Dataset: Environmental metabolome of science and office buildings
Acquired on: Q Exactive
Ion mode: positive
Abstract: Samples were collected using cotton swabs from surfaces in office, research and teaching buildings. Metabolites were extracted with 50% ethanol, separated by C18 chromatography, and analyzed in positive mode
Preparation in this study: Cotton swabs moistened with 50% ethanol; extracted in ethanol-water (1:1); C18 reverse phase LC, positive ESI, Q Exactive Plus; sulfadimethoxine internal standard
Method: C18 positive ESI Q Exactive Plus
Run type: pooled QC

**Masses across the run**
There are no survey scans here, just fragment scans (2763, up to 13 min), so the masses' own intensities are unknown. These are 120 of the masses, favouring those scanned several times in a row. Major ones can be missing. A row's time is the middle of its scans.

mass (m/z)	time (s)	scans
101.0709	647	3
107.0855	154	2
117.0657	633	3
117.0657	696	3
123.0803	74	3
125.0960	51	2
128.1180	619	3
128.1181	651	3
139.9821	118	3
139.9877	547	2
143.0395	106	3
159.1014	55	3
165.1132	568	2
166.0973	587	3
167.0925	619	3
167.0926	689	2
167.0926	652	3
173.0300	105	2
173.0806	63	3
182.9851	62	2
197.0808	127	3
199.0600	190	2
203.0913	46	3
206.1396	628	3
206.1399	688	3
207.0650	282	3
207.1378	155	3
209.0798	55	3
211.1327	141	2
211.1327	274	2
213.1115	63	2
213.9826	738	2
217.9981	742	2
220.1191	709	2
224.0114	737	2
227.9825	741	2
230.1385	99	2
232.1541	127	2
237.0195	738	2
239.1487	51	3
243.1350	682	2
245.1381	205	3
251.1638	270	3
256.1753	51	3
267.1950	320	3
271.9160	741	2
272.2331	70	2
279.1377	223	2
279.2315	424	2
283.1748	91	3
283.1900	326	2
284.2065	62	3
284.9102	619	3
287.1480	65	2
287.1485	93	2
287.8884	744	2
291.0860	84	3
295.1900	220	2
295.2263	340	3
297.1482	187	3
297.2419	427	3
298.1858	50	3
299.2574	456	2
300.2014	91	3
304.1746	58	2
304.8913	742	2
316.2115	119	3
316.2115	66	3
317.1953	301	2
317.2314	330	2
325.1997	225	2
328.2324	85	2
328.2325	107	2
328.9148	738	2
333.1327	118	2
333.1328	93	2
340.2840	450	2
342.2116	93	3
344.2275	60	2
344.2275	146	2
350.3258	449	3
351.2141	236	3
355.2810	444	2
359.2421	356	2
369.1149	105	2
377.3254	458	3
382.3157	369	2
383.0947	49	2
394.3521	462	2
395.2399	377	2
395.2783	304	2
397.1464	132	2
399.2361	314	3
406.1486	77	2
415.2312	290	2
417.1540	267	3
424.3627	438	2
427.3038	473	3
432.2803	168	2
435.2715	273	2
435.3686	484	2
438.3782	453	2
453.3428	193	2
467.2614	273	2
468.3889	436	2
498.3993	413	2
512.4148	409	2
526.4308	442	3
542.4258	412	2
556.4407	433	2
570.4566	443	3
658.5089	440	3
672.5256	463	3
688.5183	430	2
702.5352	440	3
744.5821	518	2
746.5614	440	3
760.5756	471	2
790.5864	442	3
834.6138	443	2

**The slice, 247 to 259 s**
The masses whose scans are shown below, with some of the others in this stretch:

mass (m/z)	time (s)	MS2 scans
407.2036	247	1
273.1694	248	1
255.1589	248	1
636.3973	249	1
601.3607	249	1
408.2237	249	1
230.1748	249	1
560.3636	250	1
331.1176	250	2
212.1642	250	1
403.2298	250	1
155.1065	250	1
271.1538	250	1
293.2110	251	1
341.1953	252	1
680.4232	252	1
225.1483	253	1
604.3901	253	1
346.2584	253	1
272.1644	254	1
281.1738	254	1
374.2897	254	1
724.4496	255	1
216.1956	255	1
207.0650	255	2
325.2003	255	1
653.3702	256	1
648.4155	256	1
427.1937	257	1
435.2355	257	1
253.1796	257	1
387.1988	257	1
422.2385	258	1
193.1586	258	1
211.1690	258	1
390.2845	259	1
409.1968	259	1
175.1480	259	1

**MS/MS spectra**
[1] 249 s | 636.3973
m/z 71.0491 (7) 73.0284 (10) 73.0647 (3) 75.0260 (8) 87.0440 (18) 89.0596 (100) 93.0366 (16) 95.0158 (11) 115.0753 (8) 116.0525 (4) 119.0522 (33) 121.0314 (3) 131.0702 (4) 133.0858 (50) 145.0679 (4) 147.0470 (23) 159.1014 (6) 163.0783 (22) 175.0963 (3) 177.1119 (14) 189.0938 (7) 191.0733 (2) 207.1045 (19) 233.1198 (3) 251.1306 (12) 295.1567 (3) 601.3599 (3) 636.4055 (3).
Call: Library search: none. Formula: undetermined. By mass alone: 159.1014 C8H15O3+, 133.0858 C6H13O3+, 115.0753 C6H11O2+, 89.0596 C4H9O2+, 87.0440 C4H7O2+, 73.0284 C3H5O2+, 71.0491 C4H7O+. Commonly read as 133.0858 (polyethylene glycol unit), 89.0596 (polyethylene glycol unit), though other structures fit.

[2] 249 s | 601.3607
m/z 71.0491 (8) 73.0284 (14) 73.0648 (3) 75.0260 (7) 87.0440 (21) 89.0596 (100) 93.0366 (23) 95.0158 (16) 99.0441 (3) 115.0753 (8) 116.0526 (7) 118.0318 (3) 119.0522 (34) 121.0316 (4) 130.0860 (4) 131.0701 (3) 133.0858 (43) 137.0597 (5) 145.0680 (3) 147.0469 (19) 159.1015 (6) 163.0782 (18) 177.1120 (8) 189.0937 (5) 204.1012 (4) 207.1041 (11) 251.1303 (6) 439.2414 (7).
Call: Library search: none. Ranked ion formulas (unconfirmed): C28H57O11S+, score 0.13. By mass alone: 159.1015 C8H15O3+, 137.0597 C8H9O2+, 133.0858 C6H13O3+, 115.0753 C6H11O2+, 89.0596 C4H9O2+, 87.0440 C4H7O2+, 73.0284 C3H5O2+, 71.0491 C4H7O+. Commonly read as 133.0858 (polyethylene glycol unit), 89.0596 (polyethylene glycol unit), though other structures fit.

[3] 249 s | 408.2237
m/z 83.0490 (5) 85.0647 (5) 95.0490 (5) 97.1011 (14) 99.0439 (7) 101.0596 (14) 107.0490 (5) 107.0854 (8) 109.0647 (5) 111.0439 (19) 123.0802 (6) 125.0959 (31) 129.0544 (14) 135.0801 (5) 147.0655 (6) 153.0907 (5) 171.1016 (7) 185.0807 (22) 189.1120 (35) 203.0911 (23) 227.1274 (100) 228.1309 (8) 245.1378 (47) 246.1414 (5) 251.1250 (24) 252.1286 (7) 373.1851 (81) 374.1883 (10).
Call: Best ion formula, uncertain: C18H34NO9+.
Peak assignments:
- m/z 83.0490 C5H7O+
- m/z 85.0647 C5H9O+
- m/z 95.0490 C6H7O+
- m/z 97.1011 C7H13+
- m/z 99.0439 C5H7O2+
- m/z 101.0596 C5H9O2+
- m/z 107.0490 C7H7O+
- m/z 107.0854 C8H11+
- m/z 109.0647 C7H9O+
- m/z 111.0439 C6H7O2+
- m/z 123.0802 C8H11O+
- m/z 125.0959 C8H13O+
- m/z 129.0544 C6H9O3+
- m/z 135.0801 C9H11O+
- m/z 147.0655 C6H11O4+
- m/z 153.0907 C9H13O2+
- m/z 171.1016 C9H15O3+
- m/z 185.0807 C9H13O4+
- m/z 189.1120 C9H17O4+
- m/z 203.0911 C9H15O5+
- m/z 227.1274 C12H19O4+ (loss of C6H15NO5)
- m/z 245.1378 C12H21O5+ (loss of C6H13NO4)
- m/z 373.1851 C18H29O8+ (loss of H2O + NH3)

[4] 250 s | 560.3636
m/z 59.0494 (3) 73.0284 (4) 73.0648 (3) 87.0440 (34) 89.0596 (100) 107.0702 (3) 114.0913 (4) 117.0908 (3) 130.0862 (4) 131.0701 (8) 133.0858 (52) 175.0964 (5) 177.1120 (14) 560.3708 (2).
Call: C25H54NO12+; most likely C25H50O12 as [M+NH4]+. No structure assigned. Class: Organooxygen compounds.
Ranked candidates for C25H50O12 [M+NH4]+:
- C=CCOCCOCCOCCOCCOCCOCCOCCOCCOCCOCCOCCO (44%)
- CC(C)(C)OC(=O)CCOCCOCCOCCOCCOCCOCCOCCOCCOCCO (5%)
- C=C(C)OCCOCCOCCOCCOCCOCCOCCOCCOCCOCCOCCO (in silico) (3%)
- other (48%)
Peak assignments:
- m/z 73.0284 C3H5O2+
- m/z 87.0440 C4H7O2+
- m/z 89.0596 C4H9O2+
- m/z 131.0701 C6H11O3+
- m/z 133.0858 C6H13O3+
- m/z 175.0964 C8H15O4+
- m/z 177.1120 C8H17O4+

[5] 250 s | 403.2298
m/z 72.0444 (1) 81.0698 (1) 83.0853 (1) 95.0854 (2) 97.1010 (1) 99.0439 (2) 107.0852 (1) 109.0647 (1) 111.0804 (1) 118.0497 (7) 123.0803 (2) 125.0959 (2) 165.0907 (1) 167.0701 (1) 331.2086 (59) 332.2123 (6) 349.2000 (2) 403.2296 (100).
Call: C18H36NaO8+; most likely C18H36O8 as [M+Na]+. No structure assigned. Class: Carboxylic acids and derivatives.
Peak assignments:
- m/z 331.2086 C15H32NaO6+ (loss of C3H4O2)
- m/z 403.2296 C18H36NaO8+ precursor

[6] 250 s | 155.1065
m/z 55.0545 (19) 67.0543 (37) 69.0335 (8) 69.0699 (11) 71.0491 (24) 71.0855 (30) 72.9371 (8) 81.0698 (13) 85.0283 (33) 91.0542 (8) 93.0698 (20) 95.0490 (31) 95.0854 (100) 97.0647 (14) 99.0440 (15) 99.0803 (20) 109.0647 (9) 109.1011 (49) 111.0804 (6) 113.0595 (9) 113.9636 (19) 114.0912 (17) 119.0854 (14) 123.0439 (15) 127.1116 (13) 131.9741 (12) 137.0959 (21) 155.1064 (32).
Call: Composition C9H15O2+; not identified further.
Peak assignments:
- m/z 55.0545 C4H7+ (loss of C5H8O2)
- m/z 67.0543 C5H7+ (loss of C4H8O2)
- m/z 69.0335 C4H5O+ (loss of C5H10O)
- m/z 69.0699 C5H9+ (loss of C4H6O2)
- m/z 71.0491 C4H7O+ (loss of C5H8O)
- m/z 71.0855 C5H11+ (loss of C4H4O2)
- m/z 81.0698 C6H9+ (loss of C3H6O2)
- m/z 85.0283 C4H5O2+ (loss of C5H10)
- m/z 91.0542 C7H7+
- m/z 93.0698 C7H9+ (loss of C2H6O2)
- m/z 95.0490 C6H7O+ (loss of C3H8O)
- m/z 95.0854 C7H11+ (loss of C2H4O2)
- m/z 97.0647 C6H9O+ (loss of C3H6O)
- m/z 99.0440 C5H7O2+ (loss of C4H8)
- m/z 99.0803 C6H11O+ (loss of C3H4O)
- m/z 109.0647 C7H9O+ (loss of C2H6O)
- m/z 109.1011 C8H13+ (loss of CH2O2)
- m/z 111.0804 C7H11O+ (loss of C2H4O)
- m/z 113.0595 C6H9O2+ (loss of C3H6)
- m/z 119.0854 C9H11+ (loss of 2 H2O)
- m/z 127.1116 C8H15O+ (loss of CO)
- m/z 137.0959 C9H13O+ (loss of H2O)
- m/z 155.1064 C9H15O2+ precursor

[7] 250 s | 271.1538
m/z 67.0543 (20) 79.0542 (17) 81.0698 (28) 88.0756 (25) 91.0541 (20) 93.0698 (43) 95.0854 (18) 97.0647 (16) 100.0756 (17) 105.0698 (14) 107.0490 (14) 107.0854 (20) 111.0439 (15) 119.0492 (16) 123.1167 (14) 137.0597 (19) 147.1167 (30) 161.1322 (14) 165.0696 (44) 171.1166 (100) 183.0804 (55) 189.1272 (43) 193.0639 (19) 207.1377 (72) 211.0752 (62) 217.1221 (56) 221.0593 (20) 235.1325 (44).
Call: C14H23O5+; most likely C14H22O5 as [M+H]+. No structure assigned.
Peak assignments:
- m/z 67.0543 C5H7+
- m/z 79.0542 C6H7+ (loss of C8H16O5)
- m/z 81.0698 C6H9+ (loss of C8H14O5)
- m/z 91.0541 C7H7+ (loss of C7H16O5)
- m/z 93.0698 C7H9+ (loss of C7H14O5)
- m/z 95.0854 C7H11+ (loss of C7H12O5)
- m/z 97.0647 C6H9O+ (loss of C8H14O4)
- m/z 105.0698 C8H9+ (loss of C6H14O5)
- m/z 107.0490 C7H7O+ (loss of C7H16O4)
- m/z 107.0854 C8H11+ (loss of C6H12O5)
- m/z 111.0439 C6H7O2+ (loss of C8H16O3)
- m/z 119.0492 C8H7O+
- m/z 123.1167 C9H15+ (loss of C5H8O5)
- m/z 137.0597 C8H9O2+ (loss of C6H14O3)
- m/z 147.1167 C11H15+ (loss of C3H8O5)
- m/z 161.1322 C12H17+ (loss of C2H6O5)
- m/z 171.1166 C13H15+
- m/z 183.0804 C13H11O+
- m/z 189.1272 C13H17O+
- m/z 207.1377 C13H19O2+ (loss of CH2O2 + H2O)
- m/z 217.1221 C14H17O2+ (loss of 3 H2O)
- m/z 235.1325 C14H19O3+ (loss of 2 H2O)

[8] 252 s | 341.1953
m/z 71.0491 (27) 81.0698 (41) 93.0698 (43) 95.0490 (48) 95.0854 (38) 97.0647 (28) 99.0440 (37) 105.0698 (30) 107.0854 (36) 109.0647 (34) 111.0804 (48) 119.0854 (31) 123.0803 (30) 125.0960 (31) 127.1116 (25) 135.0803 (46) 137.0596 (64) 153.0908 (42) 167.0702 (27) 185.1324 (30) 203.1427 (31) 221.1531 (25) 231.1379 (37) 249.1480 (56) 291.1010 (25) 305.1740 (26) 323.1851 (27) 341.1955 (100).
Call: Composition C18H29O6+; not identified further.
Peak assignments:
- m/z 71.0491 C4H7O+
- m/z 81.0698 C6H9+
- m/z 93.0698 C7H9+
- m/z 95.0490 C6H7O+
- m/z 95.0854 C7H11+
- m/z 97.0647 C6H9O+
- m/z 99.0440 C5H7O2+
- m/z 105.0698 C8H9+
- m/z 107.0854 C8H11+
- m/z 109.0647 C7H9O+
- m/z 111.0804 C7H11O+
- m/z 119.0854 C9H11+
- m/z 123.0803 C8H11O+
- m/z 125.0960 C8H13O+
- m/z 127.1116 C8H15O+
- m/z 135.0803 C9H11O+
- m/z 137.0596 C8H9O2+
- m/z 153.0908 C9H13O2+ (loss of C9H16O4)
- m/z 167.0702 C9H11O3+ (loss of C9H18O3)
- m/z 185.1324 C14H17+
- m/z 203.1427 C14H19O+ (loss of C4H10O5)
- m/z 221.1531 C14H21O2+ (loss of C4H8O4)
- m/z 231.1379 C15H19O2+
- m/z 249.1480 C15H21O3+ (loss of C3H8O3)
- m/z 305.1740 C18H25O4+ (loss of 2 H2O)
- m/z 323.1851 C18H27O5+ (loss of H2O)
- m/z 341.1955 C18H29O6+ precursor

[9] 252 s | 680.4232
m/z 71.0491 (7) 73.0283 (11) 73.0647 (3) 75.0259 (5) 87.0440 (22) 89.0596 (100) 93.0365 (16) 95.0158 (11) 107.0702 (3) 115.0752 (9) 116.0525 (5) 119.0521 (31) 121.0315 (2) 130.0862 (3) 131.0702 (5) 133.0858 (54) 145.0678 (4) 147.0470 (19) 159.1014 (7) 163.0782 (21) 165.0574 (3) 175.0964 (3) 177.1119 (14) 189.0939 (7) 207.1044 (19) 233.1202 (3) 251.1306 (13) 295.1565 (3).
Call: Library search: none. Formula: undetermined. By mass alone: 159.1014 C8H15O3+, 133.0858 C6H13O3+, 115.0752 C6H11O2+, 89.0596 C4H9O2+, 87.0440 C4H7O2+, 73.0283 C3H5O2+, 71.0491 C4H7O+. Commonly read as 133.0858 (polyethylene glycol unit), 89.0596 (polyethylene glycol unit), though other structures fit.

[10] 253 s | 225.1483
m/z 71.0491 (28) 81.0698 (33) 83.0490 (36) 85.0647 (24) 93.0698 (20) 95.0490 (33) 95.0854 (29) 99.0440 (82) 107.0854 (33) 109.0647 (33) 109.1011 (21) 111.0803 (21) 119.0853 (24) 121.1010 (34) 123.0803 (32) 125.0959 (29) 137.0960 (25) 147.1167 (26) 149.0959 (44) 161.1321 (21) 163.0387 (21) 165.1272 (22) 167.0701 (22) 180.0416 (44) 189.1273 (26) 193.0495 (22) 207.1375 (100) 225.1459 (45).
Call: C13H21O3+; most likely C13H20O3 as [M+H]+. No structure assigned.
Peak assignments:
- m/z 71.0491 C4H7O+ (loss of C9H14O2)
- m/z 81.0698 C6H9+ (loss of C7H12O3)
- m/z 83.0490 C5H7O+ (loss of C8H14O2)
- m/z 85.0647 C5H9O+ (loss of C8H12O2)
- m/z 93.0698 C7H9+ (loss of C6H12O3)
- m/z 95.0490 C6H7O+ (loss of C7H14O2)
- m/z 95.0854 C7H11+ (loss of C6H10O3)
- m/z 99.0440 C5H7O2+ (loss of C8H14O)
- m/z 107.0854 C8H11+ (loss of C5H10O3)
- m/z 109.0647 C7H9O+ (loss of C6H12O2)
- m/z 109.1011 C8H13+ (loss of C5H8O3)
- m/z 111.0803 C7H11O+ (loss of C6H10O2)
- m/z 119.0853 C9H11+ (loss of C4H10O3)
- m/z 121.1010 C9H13+ (loss of C4H8O3)
- m/z 123.0803 C8H11O+ (loss of C5H10O2)
- m/z 125.0959 C8H13O+ (loss of C5H8O2)
- m/z 137.0960 C9H13O+ (loss of C4H8O2)
- m/z 147.1167 C11H15+ (loss of C2H6O3)
- m/z 149.0959 C10H13O+ (loss of C3H8O2)
- m/z 161.1321 C12H17+ (loss of CH2O2 + H2O)
- m/z 165.1272 C11H17O+ (loss of C2H4O2)
- m/z 167.0701 C9H11O3+ (loss of C4H10)
- m/z 189.1273 C13H17O+ (loss of 2 H2O)
- m/z 207.1375 C13H19O2+ (loss of H2O)
- m/z 225.1459 C13H21O3+ precursor

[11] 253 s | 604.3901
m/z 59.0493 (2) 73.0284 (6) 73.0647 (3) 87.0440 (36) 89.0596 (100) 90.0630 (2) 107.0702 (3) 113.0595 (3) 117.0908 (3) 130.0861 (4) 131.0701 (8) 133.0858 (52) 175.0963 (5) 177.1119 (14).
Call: C27H58NO13+; most likely C27H54O13 as [M+NH4]+. No structure assigned.
Ranked candidates for C27H54O13 [M+NH4]+:
- CC(C)(C)OC(=O)CCOCCOCCOCCOCCOCCOCCOCCOCCOCCOCCO (29%)
- C=CCOCCOCCOCCOCCOCCOCCOCCOCCOCCOCCOCCOCCO (14%)
- COC(=O)CCOCCOCCOCCOCCOCCOCCOCCOCCOCCOCCOC(C)C (8%)
- other (49%)
Peak assignments:
- m/z 73.0284 C3H5O2+
- m/z 87.0440 C4H7O2+
- m/z 89.0596 C4H9O2+
- m/z 131.0701 C6H11O3+
- m/z 133.0858 C6H13O3+
- m/z 175.0963 C8H15O4+
- m/z 177.1119 C8H17O4+

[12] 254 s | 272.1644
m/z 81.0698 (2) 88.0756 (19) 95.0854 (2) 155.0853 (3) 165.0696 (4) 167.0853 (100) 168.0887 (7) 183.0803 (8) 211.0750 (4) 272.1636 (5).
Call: [M+H]+ of C17H21NO2. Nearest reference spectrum Diphenhydramine-N-oxide, C[N+](C)([O-])CCOC(c1ccccc1)c1ccccc1; the fit is partial, so an isomer is as likely.
Peak assignments:
- m/z 88.0756 C4H10NO+ (loss of C13H12O)
- m/z 155.0853 C12H11+ (loss of C5H11NO2)
- m/z 167.0853 C13H11+ (loss of C4H11NO2)
- m/z 272.1636 C17H22NO2+ precursor

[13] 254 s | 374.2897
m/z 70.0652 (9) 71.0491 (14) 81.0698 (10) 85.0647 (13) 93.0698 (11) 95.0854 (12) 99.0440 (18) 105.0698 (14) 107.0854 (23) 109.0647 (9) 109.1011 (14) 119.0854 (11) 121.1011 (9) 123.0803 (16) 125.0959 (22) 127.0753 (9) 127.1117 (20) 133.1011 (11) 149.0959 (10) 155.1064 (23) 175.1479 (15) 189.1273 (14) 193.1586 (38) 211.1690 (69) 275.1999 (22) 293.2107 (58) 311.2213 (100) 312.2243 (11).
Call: Best ion formula, uncertain: C20H40NO5+. A better scan would help confirm this.
Peak assignments:
- m/z 71.0491 C4H7O+
- m/z 81.0698 C6H9+
- m/z 85.0647 C5H9O+
- m/z 93.0698 C7H9+
- m/z 95.0854 C7H11+
- m/z 99.0440 C5H7O2+
- m/z 105.0698 C8H9+
- m/z 107.0854 C8H11+
- m/z 109.0647 C7H9O+
- m/z 109.1011 C8H13+
- m/z 119.0854 C9H11+
- m/z 121.1011 C9H13+
- m/z 123.0803 C8H11O+
- m/z 125.0959 C8H13O+
- m/z 127.0753 C7H11O2+
- m/z 127.1117 C8H15O+
- m/z 133.1011 C10H13+
- m/z 149.0959 C10H13O+
- m/z 155.1064 C9H15O2+
- m/z 175.1479 C13H19+
- m/z 189.1273 C13H17O+
- m/z 193.1586 C13H21O+
- m/z 211.1690 C13H23O2+ (loss of C7H17NO3)
- m/z 275.1999 C18H27O2+
- m/z 293.2107 C18H29O3+
- m/z 311.2213 C18H31O4+

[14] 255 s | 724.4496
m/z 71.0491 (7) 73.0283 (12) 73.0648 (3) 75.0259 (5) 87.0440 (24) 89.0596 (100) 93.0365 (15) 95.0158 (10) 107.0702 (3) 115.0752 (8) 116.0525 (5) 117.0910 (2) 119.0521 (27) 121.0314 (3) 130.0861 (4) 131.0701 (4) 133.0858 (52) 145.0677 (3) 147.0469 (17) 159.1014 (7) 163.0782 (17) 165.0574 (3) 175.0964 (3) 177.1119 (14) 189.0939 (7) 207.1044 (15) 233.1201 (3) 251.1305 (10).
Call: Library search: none. Formula: undetermined. By mass alone: 159.1014 C8H15O3+, 133.0858 C6H13O3+, 115.0752 C6H11O2+, 89.0596 C4H9O2+, 87.0440 C4H7O2+, 73.0283 C3H5O2+, 71.0491 C4H7O+. Commonly read as 133.0858 (polyethylene glycol unit), 89.0596 (polyethylene glycol unit), though other structures fit.

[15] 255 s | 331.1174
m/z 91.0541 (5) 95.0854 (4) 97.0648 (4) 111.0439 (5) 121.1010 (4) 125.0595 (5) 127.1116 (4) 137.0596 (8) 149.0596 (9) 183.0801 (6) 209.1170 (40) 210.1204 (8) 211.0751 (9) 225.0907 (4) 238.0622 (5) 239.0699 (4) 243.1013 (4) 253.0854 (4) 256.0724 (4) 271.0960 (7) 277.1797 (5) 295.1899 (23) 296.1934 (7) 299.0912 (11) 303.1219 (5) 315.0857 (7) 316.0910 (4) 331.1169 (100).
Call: C18H19O6+; most likely C18H18O6 as [M+H]+. No structure assigned.
Peak assignments:
- m/z 91.0541 C7H7+
- m/z 95.0854 C7H11+
- m/z 97.0648 C6H9O+
- m/z 111.0439 C6H7O2+
- m/z 121.1010 C9H13+
- m/z 125.0595 C7H9O2+
- m/z 137.0596 C8H9O2+ (loss of C10H10O4)
- m/z 149.0596 C9H9O2+ (loss of C9H10O4)
- m/z 183.0801 C13H11O+ (loss of C5H8O5)
- m/z 211.0751 C14H11O2+ (loss of C4H8O4)
- m/z 225.0907 C15H13O2+ (loss of C3H6O4)
- m/z 238.0622 C15H10O3+•
- m/z 239.0699 C15H11O3+ (loss of C3H8O3)
- m/z 243.1013 C15H15O3+ (loss of C3H4O3)
- m/z 253.0854 C16H13O3+ (loss of C2H6O3)
- m/z 256.0724 C15H12O4+•
- m/z 271.0960 C16H15O4+ (loss of C2H4O2)
- m/z 299.0912 C17H15O5+ (loss of CH4O)
- m/z 303.1219 C17H19O5+ (loss of CO)
- m/z 315.0857 C17H15O6+ (loss of CH4)
- m/z 331.1169 C18H19O6+ precursor

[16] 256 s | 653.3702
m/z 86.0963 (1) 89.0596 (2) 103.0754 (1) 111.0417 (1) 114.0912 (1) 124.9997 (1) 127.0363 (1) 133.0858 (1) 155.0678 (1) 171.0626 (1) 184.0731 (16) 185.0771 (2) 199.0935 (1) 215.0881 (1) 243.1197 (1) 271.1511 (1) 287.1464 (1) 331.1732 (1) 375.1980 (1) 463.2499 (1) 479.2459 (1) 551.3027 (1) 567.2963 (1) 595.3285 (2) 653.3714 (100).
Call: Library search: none. Formula: undetermined. By mass alone: 133.0858 C6H13O3+, 89.0596 C4H9O2+, 86.0963 C5H12N+.

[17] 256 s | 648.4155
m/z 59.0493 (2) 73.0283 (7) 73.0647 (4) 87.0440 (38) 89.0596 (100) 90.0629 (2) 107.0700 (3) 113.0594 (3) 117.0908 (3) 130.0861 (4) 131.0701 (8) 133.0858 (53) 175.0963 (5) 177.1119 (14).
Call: C29H62NO14+; most likely C29H58O14 as [M+NH4]+. No structure assigned.
Ranked candidates for C29H58O14 [M+NH4]+:
- COC(=O)CCOCCOCCOCCOCCOCCOCCOCCOCCOCCOCCOCCOC(C)C (24%)
- C=CCOCCOCCOCCOCCOCCOCCOCCOCCOCCOCCOCCOCCOCCO (20%)
- CC(C)(C)OC(=O)CCOCCOCCOCCOCCOCCOCCOCCOCCOCCOCCOCCO (7%)
- other (49%)
Peak assignments:
- m/z 73.0283 C3H5O2+
- m/z 87.0440 C4H7O2+
- m/z 89.0596 C4H9O2+
- m/z 131.0701 C6H11O3+
- m/z 133.0858 C6H13O3+
- m/z 175.0963 C8H15O4+
- m/z 177.1119 C8H17O4+

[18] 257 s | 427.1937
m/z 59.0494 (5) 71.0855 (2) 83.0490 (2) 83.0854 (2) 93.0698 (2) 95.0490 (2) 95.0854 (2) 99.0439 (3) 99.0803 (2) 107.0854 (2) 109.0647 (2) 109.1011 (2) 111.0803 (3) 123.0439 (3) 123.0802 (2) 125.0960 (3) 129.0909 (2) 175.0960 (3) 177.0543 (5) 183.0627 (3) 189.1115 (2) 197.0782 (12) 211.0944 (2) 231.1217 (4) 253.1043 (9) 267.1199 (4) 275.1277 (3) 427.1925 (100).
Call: Best ion formula, uncertain: C19H32NaO9+.
Peak assignments:
- m/z 59.0494 C3H7O+
- m/z 71.0855 C5H11+
- m/z 83.0490 C5H7O+
- m/z 83.0854 C6H11+
- m/z 93.0698 C7H9+
- m/z 95.0490 C6H7O+
- m/z 95.0854 C7H11+
- m/z 99.0439 C5H7O2+
- m/z 99.0803 C6H11O+
- m/z 107.0854 C8H11+
- m/z 109.0647 C7H9O+
- m/z 109.1011 C8H13+
- m/z 111.0803 C7H11O+
- m/z 123.0439 C7H7O2+
- m/z 123.0802 C8H11O+
- m/z 125.0960 C8H13O+
- m/z 129.0909 C7H13O2+
- m/z 175.0960 C8H15O4+
- m/z 177.0543 C10H9O3+
- m/z 183.0627 C7H12NaO4+
- m/z 189.1115 C9H17O4+
- m/z 197.0782 C8H14NaO4+
- m/z 211.0944 C9H16NaO4+
- m/z 231.1217 C11H19O5+ (loss of C8H13NaO4)
- m/z 253.1043 C11H18NaO5+ (loss of C8H14O4)
- m/z 267.1199 C12H20NaO5+ (loss of C7H12O4)
- m/z 275.1277 C16H19O4+
- m/z 427.1925 C19H32NaO9+ precursor

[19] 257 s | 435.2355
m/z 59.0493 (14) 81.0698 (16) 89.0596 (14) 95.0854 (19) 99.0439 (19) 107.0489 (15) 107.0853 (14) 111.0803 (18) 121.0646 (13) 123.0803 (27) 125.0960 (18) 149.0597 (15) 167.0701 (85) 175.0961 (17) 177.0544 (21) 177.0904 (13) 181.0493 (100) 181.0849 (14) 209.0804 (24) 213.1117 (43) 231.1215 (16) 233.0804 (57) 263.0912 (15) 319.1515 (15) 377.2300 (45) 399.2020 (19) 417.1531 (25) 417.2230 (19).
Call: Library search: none. Ranked ion formulas (unconfirmed): C22H36NaO7+, score 0.08. By mass alone: 125.0960 C8H13O+, 123.0803 C8H11O+, 121.0646 C8H9O+, 111.0803 C7H11O+, 107.0853 C8H11+, 107.0489 C7H7O+, 99.0439 C5H7O2+, 95.0854 C7H11+, 89.0596 C4H9O2+, 81.0698 C6H9+, 59.0493 C3H7O+.

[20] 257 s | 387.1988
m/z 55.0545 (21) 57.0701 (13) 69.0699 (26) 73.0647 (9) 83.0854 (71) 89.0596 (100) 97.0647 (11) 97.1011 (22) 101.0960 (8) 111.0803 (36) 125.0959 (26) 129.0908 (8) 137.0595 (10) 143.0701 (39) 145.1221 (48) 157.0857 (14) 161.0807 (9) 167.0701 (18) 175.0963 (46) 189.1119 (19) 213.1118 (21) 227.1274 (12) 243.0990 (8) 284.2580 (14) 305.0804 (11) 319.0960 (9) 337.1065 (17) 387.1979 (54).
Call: Best ion formula, uncertain: C17H32NaO8+. Another ion of the same compound would help confirm this.
Peak assignments:
- m/z 55.0545 C4H7+
- m/z 57.0701 C4H9+
- m/z 69.0699 C5H9+
- m/z 73.0647 C4H9O+
- m/z 83.0854 C6H11+
- m/z 89.0596 C4H9O2+
- m/z 97.0647 C6H9O+
- m/z 97.1011 C7H13+
- m/z 101.0960 C6H13O+
- m/z 111.0803 C7H11O+
- m/z 125.0959 C8H13O+
- m/z 129.0908 C7H13O2+
- m/z 137.0595 C8H9O2+
- m/z 143.0701 C7H11O3+
- m/z 145.1221 C8H17O2+
- m/z 157.0857 C8H13O3+
- m/z 161.0807 C7H13O4+
- m/z 167.0701 C9H11O3+
- m/z 175.0963 C8H15O4+
- m/z 189.1119 C9H17O4+ (loss of C8H15NaO4)
- m/z 213.1118 C11H17O4+
- m/z 227.1274 C12H19O4+
- m/z 387.1979 C17H32NaO8+ precursor

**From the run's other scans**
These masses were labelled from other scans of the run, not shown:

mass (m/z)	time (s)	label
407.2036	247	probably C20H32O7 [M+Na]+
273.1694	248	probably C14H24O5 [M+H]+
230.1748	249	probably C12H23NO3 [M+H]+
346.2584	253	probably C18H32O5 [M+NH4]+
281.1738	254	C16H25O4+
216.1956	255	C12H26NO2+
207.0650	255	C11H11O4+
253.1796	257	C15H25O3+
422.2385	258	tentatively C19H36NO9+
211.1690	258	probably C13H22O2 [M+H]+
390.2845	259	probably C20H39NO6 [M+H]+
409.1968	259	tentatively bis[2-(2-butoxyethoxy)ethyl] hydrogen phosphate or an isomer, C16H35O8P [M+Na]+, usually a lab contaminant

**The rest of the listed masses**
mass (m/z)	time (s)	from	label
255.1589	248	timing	probably [M+H-H2O]+ of the molecule that gives 273.1694 (C14H24O5)
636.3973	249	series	likely a PEG-type polymer or detergent, in a series 44.026 Da apart in neutral mass
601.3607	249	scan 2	not assigned
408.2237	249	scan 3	tentatively C18H34NO9+
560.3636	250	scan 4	probably C25H50O12 [M+NH4]+, in a PEG-type series, so probably a contaminant
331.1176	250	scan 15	probably C18H18O6 [M+H]+
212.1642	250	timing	probably [M+H-H2O]+ of the molecule that gives 230.1748 (C12H23NO3)
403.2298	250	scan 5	probably C18H36O8 [M+Na]+
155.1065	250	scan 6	C9H15O2+
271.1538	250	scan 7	probably C14H22O5 [M+H]+
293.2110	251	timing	probably [M+H-2H2O]+ of the molecule that gives 346.2584 (C18H32O5)
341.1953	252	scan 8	C18H29O6+
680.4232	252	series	likely a PEG-type polymer or detergent, in a series 44.026 Da apart in neutral mass
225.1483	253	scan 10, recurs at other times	probably C13H20O3 [M+H]+ (perhaps background, or a peak's tail)
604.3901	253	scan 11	probably C27H54O13 [M+NH4]+, in a PEG-type series, so probably a contaminant
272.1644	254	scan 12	tentatively Diphenhydramine-N-oxide or an isomer, C17H21NO2 [M+H]+
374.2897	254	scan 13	tentatively C20H40NO5+
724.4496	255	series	likely a PEG-type polymer or detergent, in a series 44.026 Da apart in neutral mass
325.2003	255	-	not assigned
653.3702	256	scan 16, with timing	probably [M+Na]+ of the molecule that gives 648.4155 (C29H58O14)
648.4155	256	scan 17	probably C29H58O14 [M+NH4]+
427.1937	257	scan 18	tentatively C19H32NaO9+
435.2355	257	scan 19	not assigned
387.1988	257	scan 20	tentatively C17H32NaO8+
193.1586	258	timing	probably [M+H-H2O]+ of the molecule that gives 211.1690 (C13H22O2)
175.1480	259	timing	probably [M+H-2H2O]+ of the molecule that gives 211.1690 (C13H22O2)

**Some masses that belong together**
- At 248 s, 2 masses probably come from one molecule, C14H24O5: 273.1694 [M+H]+ and 255.1589 [M+H-H2O]+.
- At 249 s, 2 masses probably come from one molecule, C12H23NO3: 230.1748 [M+H]+ and 212.1642 [M+H-H2O]+.
- At 253 s, 2 masses probably come from one molecule, C18H32O5: 346.2584 [M+NH4]+ and 293.2110 [M+H-2H2O]+.
- At 256 s, 2 masses probably come from one molecule, C29H58O14: 648.4155 [M+NH4]+ and 653.3702 [M+Na]+.
- At 258 s, 3 masses probably come from one molecule, C13H22O2: 211.1690 [M+H]+, 193.1586 [M+H-H2O]+ and 175.1480 [M+H-2H2O]+.